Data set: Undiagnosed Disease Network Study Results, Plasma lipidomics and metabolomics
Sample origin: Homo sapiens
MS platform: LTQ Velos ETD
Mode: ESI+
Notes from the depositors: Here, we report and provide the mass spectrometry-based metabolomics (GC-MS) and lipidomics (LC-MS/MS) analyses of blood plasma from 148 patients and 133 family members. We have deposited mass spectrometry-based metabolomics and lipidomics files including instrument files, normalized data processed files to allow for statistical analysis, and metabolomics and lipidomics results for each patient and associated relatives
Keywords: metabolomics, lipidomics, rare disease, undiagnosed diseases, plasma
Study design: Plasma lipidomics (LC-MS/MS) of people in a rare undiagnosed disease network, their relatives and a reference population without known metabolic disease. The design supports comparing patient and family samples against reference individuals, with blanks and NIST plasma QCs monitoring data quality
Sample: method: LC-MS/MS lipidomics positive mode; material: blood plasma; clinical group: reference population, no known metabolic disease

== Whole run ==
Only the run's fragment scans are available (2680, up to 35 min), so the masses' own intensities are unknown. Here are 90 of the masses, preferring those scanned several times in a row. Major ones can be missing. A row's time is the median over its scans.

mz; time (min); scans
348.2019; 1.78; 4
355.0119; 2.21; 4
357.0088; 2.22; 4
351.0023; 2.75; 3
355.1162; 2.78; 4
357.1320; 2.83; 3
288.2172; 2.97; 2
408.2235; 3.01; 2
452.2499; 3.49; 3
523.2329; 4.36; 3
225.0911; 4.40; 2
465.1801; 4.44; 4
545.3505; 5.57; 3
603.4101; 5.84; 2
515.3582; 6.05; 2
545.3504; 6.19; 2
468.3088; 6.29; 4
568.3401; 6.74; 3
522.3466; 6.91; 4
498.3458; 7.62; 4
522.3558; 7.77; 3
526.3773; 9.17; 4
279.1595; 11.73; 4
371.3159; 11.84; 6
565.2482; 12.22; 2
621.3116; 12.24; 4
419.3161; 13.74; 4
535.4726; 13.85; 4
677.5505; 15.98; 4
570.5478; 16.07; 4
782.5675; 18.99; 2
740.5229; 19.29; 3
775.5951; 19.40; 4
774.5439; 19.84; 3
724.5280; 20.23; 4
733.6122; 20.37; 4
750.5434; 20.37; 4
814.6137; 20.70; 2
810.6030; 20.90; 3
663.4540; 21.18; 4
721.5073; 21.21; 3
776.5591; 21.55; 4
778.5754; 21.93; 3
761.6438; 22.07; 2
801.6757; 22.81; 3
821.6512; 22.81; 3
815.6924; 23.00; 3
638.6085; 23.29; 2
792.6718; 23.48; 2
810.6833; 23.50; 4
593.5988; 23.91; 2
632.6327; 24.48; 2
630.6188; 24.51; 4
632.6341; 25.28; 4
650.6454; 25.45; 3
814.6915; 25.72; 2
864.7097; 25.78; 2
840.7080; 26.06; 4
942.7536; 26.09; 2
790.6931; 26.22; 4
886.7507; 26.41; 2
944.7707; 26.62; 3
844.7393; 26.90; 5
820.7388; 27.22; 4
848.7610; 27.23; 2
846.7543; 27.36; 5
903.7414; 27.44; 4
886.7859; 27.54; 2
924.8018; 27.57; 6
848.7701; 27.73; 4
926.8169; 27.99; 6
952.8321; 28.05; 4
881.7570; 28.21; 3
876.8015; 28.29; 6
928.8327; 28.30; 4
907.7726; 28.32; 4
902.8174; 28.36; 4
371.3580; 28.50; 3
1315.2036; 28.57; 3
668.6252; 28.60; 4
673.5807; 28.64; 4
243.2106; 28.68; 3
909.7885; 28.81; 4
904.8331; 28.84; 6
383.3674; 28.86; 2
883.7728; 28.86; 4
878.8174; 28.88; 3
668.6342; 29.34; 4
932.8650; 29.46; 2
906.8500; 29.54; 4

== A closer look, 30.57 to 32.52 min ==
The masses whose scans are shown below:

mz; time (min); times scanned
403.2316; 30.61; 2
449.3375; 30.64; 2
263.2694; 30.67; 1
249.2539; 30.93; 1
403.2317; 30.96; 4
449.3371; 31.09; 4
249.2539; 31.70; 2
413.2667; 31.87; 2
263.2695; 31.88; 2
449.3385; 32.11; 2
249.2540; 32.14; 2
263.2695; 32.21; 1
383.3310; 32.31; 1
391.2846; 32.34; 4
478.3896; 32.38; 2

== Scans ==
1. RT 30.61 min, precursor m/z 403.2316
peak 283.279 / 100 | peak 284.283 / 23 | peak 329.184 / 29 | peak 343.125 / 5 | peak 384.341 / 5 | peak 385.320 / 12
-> Best ion formula, uncertain: C20H35O8+. A better scan would help confirm this. Some main peaks are unassigned, so the spectrum may be mixed.

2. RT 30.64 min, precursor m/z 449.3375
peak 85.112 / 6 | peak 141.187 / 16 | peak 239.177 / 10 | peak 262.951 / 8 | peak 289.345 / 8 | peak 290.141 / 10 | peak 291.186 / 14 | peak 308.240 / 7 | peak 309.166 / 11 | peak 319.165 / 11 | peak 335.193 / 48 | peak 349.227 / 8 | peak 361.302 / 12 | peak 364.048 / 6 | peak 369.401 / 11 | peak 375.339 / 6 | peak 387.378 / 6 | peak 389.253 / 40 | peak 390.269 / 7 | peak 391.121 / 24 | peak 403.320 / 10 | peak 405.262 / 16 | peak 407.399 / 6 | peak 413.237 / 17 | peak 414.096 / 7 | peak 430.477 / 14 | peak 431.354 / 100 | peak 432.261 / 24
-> Best ion formula, uncertain: C26H45N2O4+. A better scan would help confirm this. Some main peaks are unassigned, so the spectrum may be mixed.

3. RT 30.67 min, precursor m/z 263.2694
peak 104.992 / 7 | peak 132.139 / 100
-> Best ion formula, uncertain: C14H35N2O2+.
Annotated peaks: 132.139 C7H18NO+

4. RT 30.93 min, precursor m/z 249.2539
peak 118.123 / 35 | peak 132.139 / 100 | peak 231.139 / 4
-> Small ions: 132.139 C7H18NO+, 118.123 C6H16NO+.

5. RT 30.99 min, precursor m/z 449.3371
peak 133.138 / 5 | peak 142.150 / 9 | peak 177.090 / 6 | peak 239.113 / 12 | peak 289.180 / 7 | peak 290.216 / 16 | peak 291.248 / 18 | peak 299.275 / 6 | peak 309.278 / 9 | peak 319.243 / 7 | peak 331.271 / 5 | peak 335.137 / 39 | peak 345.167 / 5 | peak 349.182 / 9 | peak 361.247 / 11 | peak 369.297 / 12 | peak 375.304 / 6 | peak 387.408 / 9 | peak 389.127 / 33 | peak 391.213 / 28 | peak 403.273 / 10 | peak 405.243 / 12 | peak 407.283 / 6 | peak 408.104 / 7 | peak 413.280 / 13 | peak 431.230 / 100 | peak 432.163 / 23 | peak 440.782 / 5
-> Best ion formula, uncertain: C26H45N2O4+. A better scan would help confirm this. Some main peaks are unassigned, so the spectrum may be mixed.

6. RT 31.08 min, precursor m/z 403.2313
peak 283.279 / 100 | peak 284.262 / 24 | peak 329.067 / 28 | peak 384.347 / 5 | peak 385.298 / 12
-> Best ion formula, uncertain: C20H35O8+. A better scan would help confirm this. Some main peaks are unassigned, so the spectrum may be mixed.

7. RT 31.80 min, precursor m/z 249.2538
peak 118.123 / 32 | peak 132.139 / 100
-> Small ions: 132.139 C7H18NO+, 118.123 C6H16NO+.

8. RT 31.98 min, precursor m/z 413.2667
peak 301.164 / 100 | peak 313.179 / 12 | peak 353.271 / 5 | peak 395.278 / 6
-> Ion formula C24H38NaO4+; adduct and structure open. This ion alone may not settle the call.

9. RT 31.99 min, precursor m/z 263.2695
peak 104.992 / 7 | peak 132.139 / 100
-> Best ion formula, uncertain: C14H35N2O2+.
Annotated peaks: 132.139 C7H18NO+

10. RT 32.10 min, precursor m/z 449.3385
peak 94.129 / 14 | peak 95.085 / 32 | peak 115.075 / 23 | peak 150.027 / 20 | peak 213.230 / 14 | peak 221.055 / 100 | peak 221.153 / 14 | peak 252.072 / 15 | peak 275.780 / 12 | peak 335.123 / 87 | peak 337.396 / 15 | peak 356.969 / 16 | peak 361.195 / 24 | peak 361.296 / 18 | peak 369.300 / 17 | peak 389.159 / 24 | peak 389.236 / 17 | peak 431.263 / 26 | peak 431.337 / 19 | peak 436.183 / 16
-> Best ion formula, uncertain: C26H45N2O4+. A better scan would help confirm this.

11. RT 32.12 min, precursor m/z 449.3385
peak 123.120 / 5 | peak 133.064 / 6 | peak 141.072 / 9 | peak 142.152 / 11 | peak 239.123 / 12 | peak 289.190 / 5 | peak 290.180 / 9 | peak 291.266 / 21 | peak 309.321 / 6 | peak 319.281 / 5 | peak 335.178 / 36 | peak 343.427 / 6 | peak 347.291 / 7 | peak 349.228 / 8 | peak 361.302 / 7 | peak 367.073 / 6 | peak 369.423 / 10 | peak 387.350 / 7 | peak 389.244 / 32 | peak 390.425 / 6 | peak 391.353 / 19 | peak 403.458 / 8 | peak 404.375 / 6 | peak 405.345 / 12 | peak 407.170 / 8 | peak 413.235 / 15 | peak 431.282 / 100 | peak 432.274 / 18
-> Best ion formula, uncertain: C26H45N2O4+. A better scan would help confirm this. Some main peaks are unassigned, so the spectrum may be mixed.

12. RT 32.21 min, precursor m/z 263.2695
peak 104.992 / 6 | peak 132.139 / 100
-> Best ion formula, uncertain: C14H35N2O2+.
Annotated peaks: 132.139 C7H18NO+

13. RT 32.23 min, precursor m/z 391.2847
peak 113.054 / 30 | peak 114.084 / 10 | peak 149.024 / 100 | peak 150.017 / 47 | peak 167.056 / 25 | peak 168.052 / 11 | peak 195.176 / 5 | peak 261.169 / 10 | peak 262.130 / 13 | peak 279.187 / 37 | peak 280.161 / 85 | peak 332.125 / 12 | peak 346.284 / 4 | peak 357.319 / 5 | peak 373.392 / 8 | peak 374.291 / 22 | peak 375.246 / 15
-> Best ion formula, uncertain: C24H39O4+. Some main peaks are unassigned, so the spectrum may be mixed.

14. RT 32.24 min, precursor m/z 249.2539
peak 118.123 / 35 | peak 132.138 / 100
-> Small ions: 132.138 C7H18NO+, 118.123 C6H16NO+.

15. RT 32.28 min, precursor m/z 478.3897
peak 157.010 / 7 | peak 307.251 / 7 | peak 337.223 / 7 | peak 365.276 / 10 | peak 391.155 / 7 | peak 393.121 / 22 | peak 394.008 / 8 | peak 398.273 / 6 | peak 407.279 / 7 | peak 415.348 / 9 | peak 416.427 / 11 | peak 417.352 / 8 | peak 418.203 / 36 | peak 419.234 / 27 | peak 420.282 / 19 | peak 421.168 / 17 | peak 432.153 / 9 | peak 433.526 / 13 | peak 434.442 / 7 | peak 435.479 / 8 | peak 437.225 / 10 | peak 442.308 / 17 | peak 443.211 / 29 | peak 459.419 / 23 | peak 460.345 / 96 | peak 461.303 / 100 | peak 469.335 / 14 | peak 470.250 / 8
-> Best ion formula, uncertain: C29H52NO4+. A better scan would help confirm this. Some main peaks are unassigned, so the spectrum may be mixed.

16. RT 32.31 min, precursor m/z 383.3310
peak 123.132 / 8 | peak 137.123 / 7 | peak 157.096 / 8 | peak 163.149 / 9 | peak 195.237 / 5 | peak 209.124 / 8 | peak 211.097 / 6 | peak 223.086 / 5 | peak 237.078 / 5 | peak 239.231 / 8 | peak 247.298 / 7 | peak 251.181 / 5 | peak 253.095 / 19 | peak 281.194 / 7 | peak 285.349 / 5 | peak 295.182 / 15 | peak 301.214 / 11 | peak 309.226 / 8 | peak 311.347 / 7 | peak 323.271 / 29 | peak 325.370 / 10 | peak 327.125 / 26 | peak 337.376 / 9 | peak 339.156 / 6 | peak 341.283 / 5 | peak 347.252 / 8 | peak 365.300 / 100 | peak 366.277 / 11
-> Best ion formula, uncertain: C27H43O+. A better scan would help confirm this. Some main peaks are unassigned, so the spectrum may be mixed.

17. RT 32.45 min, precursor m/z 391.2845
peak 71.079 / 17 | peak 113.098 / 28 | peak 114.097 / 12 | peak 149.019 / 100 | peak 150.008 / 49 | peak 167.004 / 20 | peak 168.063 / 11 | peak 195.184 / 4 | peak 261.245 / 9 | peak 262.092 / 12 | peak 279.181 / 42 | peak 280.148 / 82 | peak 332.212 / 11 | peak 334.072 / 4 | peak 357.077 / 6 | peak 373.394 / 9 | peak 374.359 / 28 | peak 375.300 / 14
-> Best ion formula, uncertain: C24H39O4+. Some main peaks are unassigned, so the spectrum may be mixed.

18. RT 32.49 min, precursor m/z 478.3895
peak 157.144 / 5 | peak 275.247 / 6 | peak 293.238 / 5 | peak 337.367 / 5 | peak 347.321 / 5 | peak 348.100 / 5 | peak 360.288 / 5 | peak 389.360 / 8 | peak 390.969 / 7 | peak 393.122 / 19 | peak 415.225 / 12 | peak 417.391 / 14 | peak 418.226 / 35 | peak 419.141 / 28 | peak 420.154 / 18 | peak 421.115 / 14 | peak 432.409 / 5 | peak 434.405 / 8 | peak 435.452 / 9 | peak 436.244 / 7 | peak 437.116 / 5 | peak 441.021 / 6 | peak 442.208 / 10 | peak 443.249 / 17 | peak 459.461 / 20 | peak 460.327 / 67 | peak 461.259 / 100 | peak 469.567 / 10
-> Best ion formula, uncertain: C29H52NO4+. A better scan would help confirm this. Some main peaks are unassigned, so the spectrum may be mixed.

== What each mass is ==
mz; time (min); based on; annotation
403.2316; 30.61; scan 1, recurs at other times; tentatively C20H35O8+ (the spectrum may be mixed) (perhaps background, or a peak's tail)
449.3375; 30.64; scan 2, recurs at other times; tentatively C26H45N2O4+ (the spectrum may be mixed) (perhaps background, or a peak's tail)
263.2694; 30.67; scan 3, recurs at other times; tentatively C14H35N2O2+ (perhaps background, or a peak's tail)
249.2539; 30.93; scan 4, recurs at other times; unknown (perhaps background, or a peak's tail)
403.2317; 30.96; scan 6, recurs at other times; tentatively C20H35O8+ (the spectrum may be mixed) (perhaps background, or a peak's tail)
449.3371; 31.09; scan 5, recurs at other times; tentatively C26H45N2O4+ (the spectrum may be mixed) (perhaps background, or a peak's tail)
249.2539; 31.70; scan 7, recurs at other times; unknown (perhaps background, or a peak's tail)
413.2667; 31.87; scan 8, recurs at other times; probably C24H38NaO4+ (perhaps background, or a peak's tail)
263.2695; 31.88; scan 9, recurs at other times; tentatively C14H35N2O2+ (perhaps background, or a peak's tail)
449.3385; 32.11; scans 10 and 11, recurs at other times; tentatively C26H45N2O4+ (perhaps background, or a peak's tail)
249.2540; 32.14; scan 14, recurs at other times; unknown (perhaps background, or a peak's tail)
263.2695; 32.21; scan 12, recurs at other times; tentatively C14H35N2O2+ (perhaps background, or a peak's tail)
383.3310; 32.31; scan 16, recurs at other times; tentatively C27H43O+ (the spectrum may be mixed) (perhaps background, or a peak's tail)
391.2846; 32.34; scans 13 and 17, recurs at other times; tentatively C24H39O4+ (the spectrum may be mixed) (perhaps background, or a peak's tail)
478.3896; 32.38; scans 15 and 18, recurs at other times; tentatively C29H52NO4+ (the spectrum may be mixed) (perhaps background, or a peak's tail)